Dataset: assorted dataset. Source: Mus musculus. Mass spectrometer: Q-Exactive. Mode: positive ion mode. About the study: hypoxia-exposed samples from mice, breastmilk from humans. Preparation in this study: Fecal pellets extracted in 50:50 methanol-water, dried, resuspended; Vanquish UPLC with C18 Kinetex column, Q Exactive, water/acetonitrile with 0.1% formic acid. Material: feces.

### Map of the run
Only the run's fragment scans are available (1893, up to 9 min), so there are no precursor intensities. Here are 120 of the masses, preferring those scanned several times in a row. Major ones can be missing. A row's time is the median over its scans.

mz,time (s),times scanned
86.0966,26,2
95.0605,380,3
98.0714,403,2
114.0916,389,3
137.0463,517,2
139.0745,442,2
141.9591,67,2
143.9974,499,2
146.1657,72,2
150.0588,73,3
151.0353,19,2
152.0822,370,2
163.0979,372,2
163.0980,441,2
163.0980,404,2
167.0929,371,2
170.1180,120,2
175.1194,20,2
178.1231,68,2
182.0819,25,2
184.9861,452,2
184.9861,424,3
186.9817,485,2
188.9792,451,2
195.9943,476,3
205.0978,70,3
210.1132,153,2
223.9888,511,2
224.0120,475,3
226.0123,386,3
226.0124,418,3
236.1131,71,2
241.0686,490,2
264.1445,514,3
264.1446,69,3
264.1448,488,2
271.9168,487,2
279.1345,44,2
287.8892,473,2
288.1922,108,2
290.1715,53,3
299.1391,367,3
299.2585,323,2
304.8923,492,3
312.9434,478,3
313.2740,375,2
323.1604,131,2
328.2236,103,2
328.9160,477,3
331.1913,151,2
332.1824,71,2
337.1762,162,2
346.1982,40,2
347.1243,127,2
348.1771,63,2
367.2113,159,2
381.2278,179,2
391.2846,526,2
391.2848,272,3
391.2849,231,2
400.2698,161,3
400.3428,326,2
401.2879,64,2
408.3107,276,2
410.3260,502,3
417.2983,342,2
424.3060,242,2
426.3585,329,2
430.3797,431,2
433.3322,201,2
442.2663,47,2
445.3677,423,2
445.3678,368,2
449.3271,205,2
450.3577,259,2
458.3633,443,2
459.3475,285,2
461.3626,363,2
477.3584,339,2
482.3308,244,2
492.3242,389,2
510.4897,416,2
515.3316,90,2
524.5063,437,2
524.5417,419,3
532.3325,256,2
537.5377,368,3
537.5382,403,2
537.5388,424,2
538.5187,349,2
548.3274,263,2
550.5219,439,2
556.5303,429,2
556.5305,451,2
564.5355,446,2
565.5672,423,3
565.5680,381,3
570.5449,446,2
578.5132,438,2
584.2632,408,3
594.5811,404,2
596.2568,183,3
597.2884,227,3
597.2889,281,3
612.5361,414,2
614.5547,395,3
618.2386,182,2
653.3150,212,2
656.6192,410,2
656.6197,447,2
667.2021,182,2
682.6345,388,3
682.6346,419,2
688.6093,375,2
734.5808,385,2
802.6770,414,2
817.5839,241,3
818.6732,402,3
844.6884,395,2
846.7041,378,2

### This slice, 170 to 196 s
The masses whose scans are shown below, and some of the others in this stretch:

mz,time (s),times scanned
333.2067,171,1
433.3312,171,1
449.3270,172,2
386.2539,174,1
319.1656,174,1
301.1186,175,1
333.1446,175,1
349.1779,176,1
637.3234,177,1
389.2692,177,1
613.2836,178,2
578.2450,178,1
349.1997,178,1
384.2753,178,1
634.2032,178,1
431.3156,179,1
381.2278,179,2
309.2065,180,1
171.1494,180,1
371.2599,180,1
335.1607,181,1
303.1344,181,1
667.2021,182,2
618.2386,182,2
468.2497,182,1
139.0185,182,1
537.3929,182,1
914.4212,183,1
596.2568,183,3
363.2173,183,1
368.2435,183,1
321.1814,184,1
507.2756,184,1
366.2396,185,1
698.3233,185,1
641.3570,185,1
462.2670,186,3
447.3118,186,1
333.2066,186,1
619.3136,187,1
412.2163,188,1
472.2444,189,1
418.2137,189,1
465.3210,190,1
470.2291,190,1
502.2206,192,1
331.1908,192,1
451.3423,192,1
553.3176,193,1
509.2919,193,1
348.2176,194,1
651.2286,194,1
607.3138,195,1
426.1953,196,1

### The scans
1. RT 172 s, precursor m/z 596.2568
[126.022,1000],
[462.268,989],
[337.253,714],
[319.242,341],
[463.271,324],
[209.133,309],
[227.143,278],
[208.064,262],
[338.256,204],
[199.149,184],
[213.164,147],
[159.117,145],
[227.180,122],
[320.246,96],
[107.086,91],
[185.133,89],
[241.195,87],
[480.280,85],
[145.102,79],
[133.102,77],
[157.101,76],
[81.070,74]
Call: Tentatively 3-Sulfocholyltaurine, CC(CCC(=O)NCCS(=O)(=O)O)C1CCC2C3C(O)CC4CC(OS(=O)(=O)O)CCC4(C)C3CC(O)C12C or a related isomer (C26H45NO10S2, [M+H]+).
Structure candidates for C26H45NO10S2 [M+H]+, most likely first:
40% 3-Sulfocholyltaurine, CC(CCC(=O)NCCS(=O)(=O)O)C1CCC2C3C(O)CC4CC(OS(=O)(=O)O)CCC4(C)C3CC(O)C12C
13% CC(CCC(=O)NCCS(=O)(=O)O)C1CCC2C3C(OS(=O)(=O)O)CC4CC(O)CCC4(C)C3CC(O)C12C
6% CC(CCC(=O)NCCS(=O)(=O)O)C1CCC2C3C(OS(=O)(=O)O)C(O)C4CC(O)CCC4(C)C3CCC12C
41% none of these
Fragment ions:
m/z 480.280 C22H42NO10+ (C4H4S2 lost)
m/z 337.253 C24H33O+
m/z 319.242 C24H31+
m/z 241.195 C18H25+
m/z 227.180 C17H23+
m/z 227.143 C16H19O+
m/z 213.164 C16H21+
m/z 209.133 C16H17+
m/z 208.064 C7H14NO4S+
m/z 199.149 C15H19+
m/z 185.133 C14H17+
m/z 159.117 C12H15+
m/z 157.101 C12H13+
m/z 145.102 C11H13+
m/z 133.102 C10H13+
m/z 126.022 C2H8NO3S+
m/z 107.086 C8H11+
m/z 81.070 C6H9+

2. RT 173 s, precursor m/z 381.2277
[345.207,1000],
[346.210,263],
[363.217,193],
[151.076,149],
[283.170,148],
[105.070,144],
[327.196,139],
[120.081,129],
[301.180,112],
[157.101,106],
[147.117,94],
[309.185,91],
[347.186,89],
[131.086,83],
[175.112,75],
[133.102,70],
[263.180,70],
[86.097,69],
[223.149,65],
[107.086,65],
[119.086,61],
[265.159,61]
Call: Formula only (level 4): ion C21H33O6+; adduct uncertain.
Fragment ions:
m/z 363.217 C21H31O5+ (H2O lost)
m/z 347.186 C20H27O5+
m/z 345.207 C21H29O4+ (2 H2O lost)
m/z 327.196 C21H27O3+ (3 H2O lost)
m/z 309.185 C21H25O2+
m/z 301.180 C19H25O3+
m/z 283.170 C19H23O2+
m/z 265.159 C19H21O+
m/z 263.180 C20H23+
m/z 175.112 C12H15O+
m/z 157.101 C12H13+
m/z 151.076 C9H11O2+
m/z 147.117 C11H15+
m/z 133.102 C10H13+
m/z 131.086 C10H11+
m/z 119.086 C9H11+
m/z 107.086 C8H11+
m/z 105.070 C8H9+

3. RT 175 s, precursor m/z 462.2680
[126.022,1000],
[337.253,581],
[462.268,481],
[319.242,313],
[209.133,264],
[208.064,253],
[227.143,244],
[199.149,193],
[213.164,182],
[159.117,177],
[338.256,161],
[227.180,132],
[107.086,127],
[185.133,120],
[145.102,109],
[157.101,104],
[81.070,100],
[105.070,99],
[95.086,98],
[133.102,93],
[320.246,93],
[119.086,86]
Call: Tentative composition C26H40NO4S+.
Fragment ions:
m/z 462.268 C26H40NO4S+ precursor
m/z 337.253 C24H33O+ (C2H7NO3S lost)
m/z 319.242 C24H31+
m/z 227.180 C17H23+
m/z 227.143 C16H19O+
m/z 213.164 C16H21+
m/z 209.133 C16H17+
m/z 208.064 C7H14NO4S+
m/z 199.149 C15H19+
m/z 185.133 C14H17+
m/z 159.117 C12H15+
m/z 157.101 C12H13+
m/z 145.102 C11H13+
m/z 133.102 C10H13+
m/z 126.022 C2H8NO3S+
m/z 119.086 C9H11+
m/z 107.086 C8H11+
m/z 105.070 C8H9+
m/z 95.086 C7H11+
m/z 81.070 C6H9+

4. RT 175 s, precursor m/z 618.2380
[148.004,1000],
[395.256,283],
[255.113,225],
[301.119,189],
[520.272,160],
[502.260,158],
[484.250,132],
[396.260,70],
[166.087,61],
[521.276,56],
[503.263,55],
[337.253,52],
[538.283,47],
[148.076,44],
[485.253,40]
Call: Elutes with scan 1, and the two masses fit one molecule, C26H45NO10S2, as [M+H]+ there and [M+Na]+ here. Tentatively 3-Sulfocholyltaurine, CC(CCC(=O)NCCS(=O)(=O)O)C1CCC2C3C(O)CC4CC(OS(=O)(=O)O)CCC4(C)C3CC(O)C12C or a related isomer (C26H45NO10S2, [M+Na]+).
Structure candidates for C26H45NO10S2 [M+Na]+, most likely first:
13% 3-Sulfocholyltaurine, CC(CCC(=O)NCCS(=O)(=O)O)C1CCC2C3C(O)CC4CC(OS(=O)(=O)O)CCC4(C)C3CC(O)C12C
9% CC(CCC(=O)NCCS(=O)(=O)O)C1CCC2C3C(OS(=O)(=O)O)CC4CC(O)CCC4(C)C3CC(O)C12C
7% CC(CCC(=O)NCCS(=O)(=O)O)C1CCC2C3C(OS(=O)(=O)O)C(O)C4CC(O)CCC4(C)C3CCC12C
71% none of these
Fragment ions:
m/z 538.283 C26H45NNaO7S+ (SO3 lost)
m/z 520.272 C26H43NNaO6S+ (H2O4S lost)
m/z 337.253 C24H33O+
m/z 166.087 C9H12NO2+
m/z 148.076 C9H10NO+

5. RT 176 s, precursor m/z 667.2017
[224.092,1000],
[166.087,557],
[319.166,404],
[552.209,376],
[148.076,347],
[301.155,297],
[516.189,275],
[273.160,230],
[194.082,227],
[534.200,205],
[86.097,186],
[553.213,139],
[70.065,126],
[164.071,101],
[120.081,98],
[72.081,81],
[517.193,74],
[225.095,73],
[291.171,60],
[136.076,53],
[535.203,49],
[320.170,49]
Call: Low-mass fragments fit 136.076 C8H10NO+, 120.081 C8H10N+, 86.097 C5H12N+, 72.081 C4H10N+, 70.065 C4H8N+. Possible markers: 86.097 (leucine or isoleucine immonium).

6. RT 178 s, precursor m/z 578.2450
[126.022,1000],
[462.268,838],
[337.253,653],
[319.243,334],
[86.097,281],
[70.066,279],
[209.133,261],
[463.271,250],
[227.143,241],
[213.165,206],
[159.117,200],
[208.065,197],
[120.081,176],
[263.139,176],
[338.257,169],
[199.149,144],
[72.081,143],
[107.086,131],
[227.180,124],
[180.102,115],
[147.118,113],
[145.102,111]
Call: Tentatively 3-Sulfocholyltaurine, CC(CCC(=O)NCCS(=O)(=O)O)C1CCC2C3C(O)CC4CC(OS(=O)(=O)O)CCC4(C)C3CC(O)C12C or a related isomer (C26H45NO10S2, [M+H-H2O]+).
Structure candidates, most likely first:
20% 3-Sulfocholyltaurine, CC(CCC(=O)NCCS(=O)(=O)O)C1CCC2C3C(O)CC4CC(OS(=O)(=O)O)CCC4(C)C3CC(O)C12C as [M+H-H2O]+
7% CC(CCC(=O)NCCS(=O)(=O)O)C1CCC2C3C(OS(=O)(=O)O)CC4CC(O)CCC4(C)C3CC(O)C12C as [M+H-H2O]+
6% CC(CCC(=O)NCCS(=O)(=O)O)C1CCC2C3C(O)C=C4CC(OS(=O)(=O)O)CCC4(C)C3CCC12C as [M+H]+
67% none of these
Fragment ions:
m/z 337.253 C24H33O+
m/z 319.243 C24H31+
m/z 227.180 C17H23+
m/z 227.143 C16H19O+
m/z 213.165 C16H21+
m/z 209.133 C16H17+
m/z 208.065 C7H14NO4S+
m/z 199.149 C15H19+
m/z 180.102 C10H14NO2+
m/z 159.117 C12H15+
m/z 147.118 C11H15+
m/z 145.102 C11H13+
m/z 126.022 C2H8NO3S+
m/z 120.081 C8H10N+
m/z 107.086 C8H11+
m/z 86.097 C5H12N+
m/z 72.081 C4H10N+
m/z 70.066 C4H8N+

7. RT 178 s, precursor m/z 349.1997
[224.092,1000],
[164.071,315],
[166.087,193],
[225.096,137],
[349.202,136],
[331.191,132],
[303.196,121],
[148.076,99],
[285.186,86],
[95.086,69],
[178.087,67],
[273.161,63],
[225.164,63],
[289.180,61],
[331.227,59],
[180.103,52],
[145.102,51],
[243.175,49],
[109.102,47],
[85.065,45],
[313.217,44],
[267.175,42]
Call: Tentative composition C20H29O5+. This scan alone may not settle the call. Some main peaks are unassigned, so the spectrum may be mixed.

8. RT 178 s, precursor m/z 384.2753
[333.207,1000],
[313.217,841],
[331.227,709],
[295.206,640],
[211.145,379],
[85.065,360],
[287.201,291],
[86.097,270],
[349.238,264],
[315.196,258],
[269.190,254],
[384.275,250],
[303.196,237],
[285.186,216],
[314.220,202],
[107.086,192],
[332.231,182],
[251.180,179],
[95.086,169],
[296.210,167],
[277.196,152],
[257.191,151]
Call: Ion formula C21H38NO5+; adduct and structure open.
Fragment ions:
m/z 384.275 C21H38NO5+ precursor
m/z 349.238 C21H33O4+ (H2O + NH3 lost)
m/z 331.227 C21H31O3+ (2 H2O + NH3 lost)
m/z 313.217 C21H29O2+
m/z 303.196 C19H27O3+
m/z 295.206 C21H27O+
m/z 287.201 C19H27O2+
m/z 285.186 C19H25O2+
m/z 269.190 C19H25O+
m/z 257.191 C18H25O+
m/z 251.180 C19H23+
m/z 107.086 C8H11+
m/z 95.086 C7H11+
m/z 85.065 C5H9O+

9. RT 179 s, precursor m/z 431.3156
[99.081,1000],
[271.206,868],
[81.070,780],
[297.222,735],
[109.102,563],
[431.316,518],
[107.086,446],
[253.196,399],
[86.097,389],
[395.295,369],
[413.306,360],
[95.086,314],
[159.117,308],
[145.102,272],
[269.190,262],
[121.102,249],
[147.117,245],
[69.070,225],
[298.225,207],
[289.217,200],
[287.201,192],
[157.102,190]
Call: Precursor loses H2O to 413.306, 2 H2O to 395.295. Low-mass fragments fit 159.117 C12H15+, 157.102 C12H13+, 147.117 C11H15+, 145.102 C11H13+, 121.102 C9H13+, 109.102 C8H13+, 107.086 C8H11+, 99.081 C6H11O+, 95.086 C7H11+, 86.097 C5H12N+, 81.070 C6H9+, 69.070 C5H9+. Possible markers: 86.097 (leucine or isoleucine immonium).

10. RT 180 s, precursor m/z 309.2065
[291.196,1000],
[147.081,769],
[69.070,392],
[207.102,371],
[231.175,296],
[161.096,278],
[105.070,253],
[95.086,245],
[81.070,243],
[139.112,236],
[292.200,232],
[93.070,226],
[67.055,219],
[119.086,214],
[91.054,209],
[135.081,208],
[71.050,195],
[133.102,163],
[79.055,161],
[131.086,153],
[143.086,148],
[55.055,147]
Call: Ion formula C18H29O4+; adduct and structure open.
Fragment ions:
m/z 291.196 C18H27O3+ (H2O lost)
m/z 231.175 C16H23O+ (C2H6O3 lost)
m/z 207.102 C12H15O3+ (C6H14O lost)
m/z 161.096 C11H13O+ (C7H16O3 lost)
m/z 147.081 C10H11O+ (C8H18O3 lost)
m/z 143.086 C11H11+
m/z 139.112 C9H15O+ (C9H14O3 lost)
m/z 135.081 C9H11O+ (C9H18O3 lost)
m/z 133.102 C10H13+ (C8H16O4 lost)
m/z 131.086 C10H11+ (C8H18O4 lost)
m/z 119.086 C9H11+ (C9H18O4 lost)
m/z 105.070 C8H9+
m/z 95.086 C7H11+
m/z 93.070 C7H9+
m/z 91.054 C7H7+
m/z 81.070 C6H9+
m/z 79.055 C6H7+
m/z 71.050 C4H7O+
m/z 69.070 C5H9+
m/z 67.055 C5H7+
m/z 55.055 C4H7+

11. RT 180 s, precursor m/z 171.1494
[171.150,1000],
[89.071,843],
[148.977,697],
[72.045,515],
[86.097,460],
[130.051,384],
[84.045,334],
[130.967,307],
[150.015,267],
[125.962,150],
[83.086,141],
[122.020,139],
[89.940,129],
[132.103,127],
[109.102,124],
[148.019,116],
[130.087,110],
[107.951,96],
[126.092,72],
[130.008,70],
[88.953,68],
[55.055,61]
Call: Ion formula C9H19N2O+; adduct and structure open. This scan alone may not settle the call.

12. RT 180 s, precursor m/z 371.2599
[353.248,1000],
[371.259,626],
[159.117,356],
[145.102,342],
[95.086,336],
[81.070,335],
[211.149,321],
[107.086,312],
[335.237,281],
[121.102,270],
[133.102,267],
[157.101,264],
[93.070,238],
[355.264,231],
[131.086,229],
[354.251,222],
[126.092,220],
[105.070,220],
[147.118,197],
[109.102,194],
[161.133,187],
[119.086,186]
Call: Low-mass fragments fit 161.133 C12H17+, 159.117 C12H15+, 157.101 C12H13+, 147.118 C11H15+, 145.102 C11H13+, 133.102 C10H13+, 131.086 C10H11+, 126.092 C7H12NO+, 121.102 C9H13+, 119.086 C9H11+, 109.102 C8H13+, 107.086 C8H11+, 105.070 C8H9+, 95.086 C7H11+, 93.070 C7H9+, 81.070 C6H9+.

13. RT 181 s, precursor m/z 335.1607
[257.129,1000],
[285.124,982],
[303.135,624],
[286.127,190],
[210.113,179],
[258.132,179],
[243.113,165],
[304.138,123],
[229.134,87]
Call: Ion C17H23N2O5+, likely [M+H]+ of C17H22N2O5; structure open.
Fragment ions:
m/z 303.135 C16H19N2O4+ (CH4O lost)
m/z 285.124 C16H17N2O3+
m/z 257.129 C15H17N2O2+ (C2H6O3 lost)
m/z 243.113 C14H15N2O2+ (C3H8O3 lost)
m/z 229.134 C14H17N2O+ (C3H6O4 lost)
m/z 210.113 C11H16NO3+ (C6H7NO2 lost)

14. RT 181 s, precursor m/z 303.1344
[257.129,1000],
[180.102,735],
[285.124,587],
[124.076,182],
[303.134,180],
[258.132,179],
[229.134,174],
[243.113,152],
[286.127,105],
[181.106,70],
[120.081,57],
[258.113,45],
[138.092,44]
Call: Ion formula C16H19N2O4+; adduct and structure open.
Fragment ions:
m/z 303.134 C16H19N2O4+ precursor
m/z 285.124 C16H17N2O3+ (H2O lost)
m/z 258.113 C15H16NO3+ (CH3NO lost)
m/z 257.129 C15H17N2O2+ (CH2O2 lost)
m/z 243.113 C14H15N2O2+ (C2H4O2 lost)
m/z 229.134 C14H17N2O+ (C2H2O3 lost)
m/z 180.102 C10H14NO2+ (C6H5NO2 lost)
m/z 138.092 C8H12NO+ (C8H7NO3 lost)
m/z 124.076 C7H10NO+ (C9H9NO3 lost)
m/z 120.081 C8H10N+ (C8H9NO4 lost)

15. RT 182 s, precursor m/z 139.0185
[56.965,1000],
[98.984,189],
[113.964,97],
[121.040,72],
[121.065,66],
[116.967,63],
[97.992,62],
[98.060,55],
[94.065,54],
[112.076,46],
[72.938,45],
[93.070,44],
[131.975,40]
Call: Likely inorganic or metal-containing ion. This scan alone may not settle the call.

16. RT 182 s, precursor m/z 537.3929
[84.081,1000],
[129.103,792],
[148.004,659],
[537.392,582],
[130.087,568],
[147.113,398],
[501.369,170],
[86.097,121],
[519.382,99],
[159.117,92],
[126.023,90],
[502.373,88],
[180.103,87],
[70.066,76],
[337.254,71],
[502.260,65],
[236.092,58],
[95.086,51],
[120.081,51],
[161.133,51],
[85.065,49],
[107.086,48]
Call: Ion C30H53N2O6+, likely [M+H]+ of C30H52N2O6; structure open. Likely class: Steroids and steroid derivatives.
Structure candidates for C30H52N2O6 [M+H]+, most likely first:
7% Lys-bMCA, CC(CCC(=O)NC(CCCCN)C(=O)O)C1CCC2C3C(O)C(O)C4CC(O)CCC4(C)C3CCC12C (in silico)
5% Lys-CA, CC(CCC(=O)NC(CCCCN)C(=O)O)C1CCC2C3C(O)CC4CC(O)CCC4(C)C3CC(O)C12C
88% none of these
Fragment ions:
m/z 537.392 C30H53N2O6+ precursor
m/z 519.382 C30H51N2O5+ (H2O lost)
m/z 501.369 C30H49N2O4+ (2 H2O lost)
m/z 236.092 C12H14NO4+
m/z 180.103 C10H14NO2+
m/z 161.133 C12H17+
m/z 159.117 C12H15+
m/z 147.113 C6H15N2O2+
m/z 130.087 C6H12NO2+
m/z 129.103 C6H13N2O+
m/z 120.081 C8H10N+
m/z 107.086 C8H11+
m/z 95.086 C7H11+
m/z 86.097 C5H12N+
m/z 85.065 C5H9O+
m/z 84.081 C5H10N+
m/z 70.066 C4H8N+

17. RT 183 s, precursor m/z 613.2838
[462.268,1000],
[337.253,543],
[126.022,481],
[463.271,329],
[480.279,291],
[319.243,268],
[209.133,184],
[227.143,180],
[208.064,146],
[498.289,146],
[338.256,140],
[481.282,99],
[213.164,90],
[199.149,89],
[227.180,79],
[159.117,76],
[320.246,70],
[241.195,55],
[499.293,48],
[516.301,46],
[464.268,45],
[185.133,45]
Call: Ion formula C26H49N2O10S2+; adduct and structure open. Likely class: Steroids and steroid derivatives.
Fragment ions:
m/z 516.301 C26H46NO7S+ (H3NO3S lost)
m/z 464.268 C22H42NO7S+ (C4H7NO3S lost)
m/z 241.195 C18H25+
m/z 227.180 C17H23+
m/z 227.143 C16H19O+
m/z 213.164 C16H21+
m/z 208.064 C7H14NO4S+
m/z 199.149 C15H19+
m/z 185.133 C14H17+
m/z 159.117 C12H15+
m/z 126.022 C2H8NO3S+

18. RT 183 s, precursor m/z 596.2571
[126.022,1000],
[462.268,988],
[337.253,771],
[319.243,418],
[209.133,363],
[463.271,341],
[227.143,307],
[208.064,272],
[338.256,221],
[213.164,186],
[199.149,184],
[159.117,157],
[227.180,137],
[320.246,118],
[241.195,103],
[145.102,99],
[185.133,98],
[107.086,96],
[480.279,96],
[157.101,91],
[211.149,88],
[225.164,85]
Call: Tentatively 3-Sulfocholyltaurine, CC(CCC(=O)NCCS(=O)(=O)O)C1CCC2C3C(O)CC4CC(OS(=O)(=O)O)CCC4(C)C3CC(O)C12C or a related isomer (C26H45NO10S2, [M+H]+).
Structure candidates for C26H45NO10S2 [M+H]+, most likely first:
40% 3-Sulfocholyltaurine, CC(CCC(=O)NCCS(=O)(=O)O)C1CCC2C3C(O)CC4CC(OS(=O)(=O)O)CCC4(C)C3CC(O)C12C
13% CC(CCC(=O)NCCS(=O)(=O)O)C1CCC2C3C(OS(=O)(=O)O)CC4CC(O)CCC4(C)C3CC(O)C12C
6% CC(CCC(=O)NCCS(=O)(=O)O)C1CCC2C3C(OS(=O)(=O)O)C(O)C4CC(O)CCC4(C)C3CCC12C
41% none of these
Fragment ions:
m/z 337.253 C24H33O+
m/z 319.243 C24H31+
m/z 241.195 C18H25+
m/z 227.180 C17H23+
m/z 227.143 C16H19O+
m/z 225.164 C17H21+
m/z 213.164 C16H21+
m/z 211.149 C16H19+
m/z 209.133 C16H17+
m/z 208.064 C7H14NO4S+
m/z 199.149 C15H19+
m/z 185.133 C14H17+
m/z 159.117 C12H15+
m/z 157.101 C12H13+
m/z 145.102 C11H13+
m/z 126.022 C2H8NO3S+
m/z 107.086 C8H11+

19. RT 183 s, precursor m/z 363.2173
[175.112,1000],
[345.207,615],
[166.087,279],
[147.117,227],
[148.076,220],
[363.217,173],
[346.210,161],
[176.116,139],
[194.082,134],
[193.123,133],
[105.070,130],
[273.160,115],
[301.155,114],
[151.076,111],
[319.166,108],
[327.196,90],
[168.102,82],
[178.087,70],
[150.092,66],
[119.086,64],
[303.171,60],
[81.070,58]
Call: Precursor loses H2O to 345.207. Low-mass fragments fit 150.092 C9H12NO+, 147.117 C11H15+, 119.086 C9H11+, 105.070 C8H9+, 81.070 C6H9+.

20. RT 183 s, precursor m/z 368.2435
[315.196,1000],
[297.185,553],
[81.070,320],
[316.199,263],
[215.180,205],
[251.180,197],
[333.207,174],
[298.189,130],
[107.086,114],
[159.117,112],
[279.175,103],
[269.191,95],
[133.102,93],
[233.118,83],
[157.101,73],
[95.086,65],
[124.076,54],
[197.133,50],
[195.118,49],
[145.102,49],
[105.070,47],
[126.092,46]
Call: Ion C20H34NO5+, likely [M+NH4]+ of C20H30O5; structure open.
Fragment ions:
m/z 333.207 C20H29O4+ (H2O + NH3 lost)
m/z 315.196 C20H27O3+ (2 H2O + NH3 lost)
m/z 297.185 C20H25O2+
m/z 279.175 C20H23O+
m/z 269.191 C19H25O+
m/z 251.180 C19H23+
m/z 215.180 C16H23+ (C4H11NO5 lost)
m/z 197.133 C15H17+
m/z 195.118 C15H15+
m/z 159.117 C12H15+
m/z 157.101 C12H13+
m/z 145.102 C11H13+
m/z 133.102 C10H13+
m/z 107.086 C8H11+
m/z 105.070 C8H9+
m/z 95.086 C7H11+
m/z 81.070 C6H9+

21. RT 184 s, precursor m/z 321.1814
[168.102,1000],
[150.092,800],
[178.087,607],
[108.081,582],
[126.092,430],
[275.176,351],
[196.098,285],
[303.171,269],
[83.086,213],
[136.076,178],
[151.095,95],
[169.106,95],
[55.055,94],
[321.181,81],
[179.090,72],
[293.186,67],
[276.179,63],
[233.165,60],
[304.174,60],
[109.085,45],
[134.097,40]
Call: Ion formula C17H25N2O4+; adduct and structure open.
Fragment ions:
m/z 321.181 C17H25N2O4+ precursor
m/z 303.171 C17H23N2O3+ (H2O lost)
m/z 293.186 C16H25N2O3+ (CO lost)
m/z 275.176 C16H23N2O2+ (CH2O2 lost)
m/z 233.165 C14H21N2O+ (C3H4O3 lost)
m/z 196.098 C10H14NO3+ (C7H11NO lost)
m/z 178.087 C10H12NO2+ (C7H13NO2 lost)
m/z 168.102 C9H14NO2+ (C8H11NO2 lost)
m/z 150.092 C9H12NO+ (C8H13NO3 lost)
m/z 136.076 C8H10NO+ (C9H15NO3 lost)
m/z 134.097 C9H12N+ (C8H13NO4 lost)
m/z 126.092 C7H12NO+ (C10H13NO3 lost)
m/z 108.081 C7H10N+
m/z 83.086 C6H11+
m/z 55.055 C4H7+

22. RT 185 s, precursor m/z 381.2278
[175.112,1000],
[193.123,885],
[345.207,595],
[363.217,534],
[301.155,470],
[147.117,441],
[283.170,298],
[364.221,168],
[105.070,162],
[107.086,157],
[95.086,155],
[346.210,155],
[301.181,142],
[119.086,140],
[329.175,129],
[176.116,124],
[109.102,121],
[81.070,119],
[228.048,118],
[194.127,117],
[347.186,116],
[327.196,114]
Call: Ion formula C21H33O6+; adduct and structure open.
Fragment ions:
m/z 363.217 C21H31O5+ (H2O lost)
m/z 347.186 C20H27O5+
m/z 345.207 C21H29O4+ (2 H2O lost)
m/z 329.175 C20H25O4+
m/z 327.196 C21H27O3+ (3 H2O lost)
m/z 301.181 C19H25O3+
m/z 283.170 C19H23O2+
m/z 193.123 C12H17O2+ (C9H16O4 lost)
m/z 175.112 C12H15O+
m/z 147.117 C11H15+
m/z 119.086 C9H11+
m/z 109.102 C8H13+
m/z 107.086 C8H11+
m/z 105.070 C8H9+
m/z 95.086 C7H11+
m/z 81.070 C6H9+

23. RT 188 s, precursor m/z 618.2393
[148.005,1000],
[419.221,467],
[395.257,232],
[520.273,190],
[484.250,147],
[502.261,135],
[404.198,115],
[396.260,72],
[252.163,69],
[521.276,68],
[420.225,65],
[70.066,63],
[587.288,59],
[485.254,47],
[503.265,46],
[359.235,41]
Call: This mass peaks at the same time as that of scan 1, and together they fit one molecule, C26H45NO10S2, as [M+H]+ there and [M+Na]+ here. So this ion is probably C26H45NNaO10S2+.
Fragment ions:
m/z 520.273 C26H43NNaO6S+ (H2O4S lost)
m/z 502.261 C25H42O8S+•
m/z 484.250 C25H40O7S+•
m/z 252.163 C11H26NO3S+
m/z 148.005 C2H7NNaO3S+
m/z 70.066 C4H8N+

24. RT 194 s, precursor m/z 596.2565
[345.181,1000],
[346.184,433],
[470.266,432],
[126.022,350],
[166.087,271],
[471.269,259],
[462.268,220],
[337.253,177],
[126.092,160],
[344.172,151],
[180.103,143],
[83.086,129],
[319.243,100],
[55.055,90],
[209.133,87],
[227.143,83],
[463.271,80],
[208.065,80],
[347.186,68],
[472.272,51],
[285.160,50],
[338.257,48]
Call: Tentatively 3-Sulfocholyltaurine, CC(CCC(=O)NCCS(=O)(=O)O)C1CCC2C3C(O)CC4CC(OS(=O)(=O)O)CCC4(C)C3CC(O)C12C or a related isomer (C26H45NO10S2, [M+H]+).
Structure candidates for C26H45NO10S2 [M+H]+, most likely first:
13% 3-Sulfocholyltaurine, CC(CCC(=O)NCCS(=O)(=O)O)C1CCC2C3C(O)CC4CC(OS(=O)(=O)O)CCC4(C)C3CC(O)C12C
6% CC(CCC(=O)NCCS(=O)(=O)O)C1CCC2C3C(OS(=O)(=O)O)CC4CC(O)CCC4(C)C3CC(O)C12C
3% CC(CCC(=O)NCCS(=O)(=O)O)C1CCC2C3C(OS(=O)(=O)O)C(O)C4CC(O)CCC4(C)C3CCC12C
78% none of these
Fragment ions:
m/z 337.253 C24H33O+
m/z 319.243 C24H31+
m/z 227.143 C16H19O+
m/z 209.133 C16H17+
m/z 208.065 C7H14NO4S+
m/z 180.103 C10H14NO2+
m/z 166.087 C9H12NO2+
m/z 126.092 C7H12NO+
m/z 126.022 C2H8NO3S+
m/z 83.086 C6H11+
m/z 55.055 C4H7+

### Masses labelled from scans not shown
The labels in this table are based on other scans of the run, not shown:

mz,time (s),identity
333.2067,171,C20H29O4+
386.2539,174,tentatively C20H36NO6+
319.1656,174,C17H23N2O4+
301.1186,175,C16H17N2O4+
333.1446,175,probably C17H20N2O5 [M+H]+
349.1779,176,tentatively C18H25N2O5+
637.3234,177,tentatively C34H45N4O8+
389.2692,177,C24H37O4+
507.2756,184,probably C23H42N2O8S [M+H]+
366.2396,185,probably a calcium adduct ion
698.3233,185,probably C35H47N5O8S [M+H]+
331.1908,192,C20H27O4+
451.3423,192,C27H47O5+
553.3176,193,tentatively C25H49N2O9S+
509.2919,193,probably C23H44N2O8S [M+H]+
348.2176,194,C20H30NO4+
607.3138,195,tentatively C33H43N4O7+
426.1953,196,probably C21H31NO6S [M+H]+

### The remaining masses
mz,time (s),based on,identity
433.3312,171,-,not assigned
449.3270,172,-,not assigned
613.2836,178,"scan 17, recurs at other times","C26H49N2O10S2+ (perhaps background, or a peak's tail)"
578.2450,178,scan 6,"tentatively 3-Sulfocholyltaurine or an isomer, C26H45NO10S2 [M+H-H2O]+"
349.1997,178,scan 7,tentatively C20H29O5+ (the spectrum may be mixed)
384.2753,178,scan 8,C21H38NO5+
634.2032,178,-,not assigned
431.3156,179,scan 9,not assigned
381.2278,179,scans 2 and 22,C21H33O6+
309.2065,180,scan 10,C18H29O4+
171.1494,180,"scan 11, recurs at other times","probably C9H19N2O+ (perhaps background, or a peak's tail)"
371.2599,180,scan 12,not assigned
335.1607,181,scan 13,probably C17H22N2O5 [M+H]+
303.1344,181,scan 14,C16H19N2O4+
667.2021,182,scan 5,not assigned
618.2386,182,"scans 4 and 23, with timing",probably [M+Na]+ of the molecule that gives 596.2568 (tentatively 3-Sulfocholyltaurine or an isomer)
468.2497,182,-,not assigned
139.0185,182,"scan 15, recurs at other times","probably an inorganic or metal-containing ion (perhaps background, or a peak's tail)"
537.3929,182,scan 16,probably C30H52N2O6 [M+H]+
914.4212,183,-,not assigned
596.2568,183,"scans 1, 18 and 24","tentatively 3-Sulfocholyltaurine or an isomer, C26H45NO10S2 [M+H]+"
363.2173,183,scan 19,not assigned
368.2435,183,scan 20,probably C20H30O5 [M+NH4]+
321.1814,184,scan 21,C17H25N2O4+
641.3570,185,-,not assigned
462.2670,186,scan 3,tentatively C26H40NO4S+
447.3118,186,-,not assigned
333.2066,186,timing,probably [M+H-H2O]+ of the molecule that gives 368.2435 (C20H30O5)
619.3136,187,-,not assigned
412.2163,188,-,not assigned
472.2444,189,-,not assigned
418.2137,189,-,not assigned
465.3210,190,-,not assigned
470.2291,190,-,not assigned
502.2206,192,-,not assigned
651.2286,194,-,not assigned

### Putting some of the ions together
- At 183 s, 2 masses probably come from one molecule, tentatively 3-Sulfocholyltaurine or an isomer (C26H45NO10S2): 596.2568 [M+H]+ and 618.2386 [M+Na]+.
- At 183 s, 2 masses probably come from one molecule, C20H30O5: 368.2435 [M+NH4]+ and 333.2066 [M+H-H2O]+.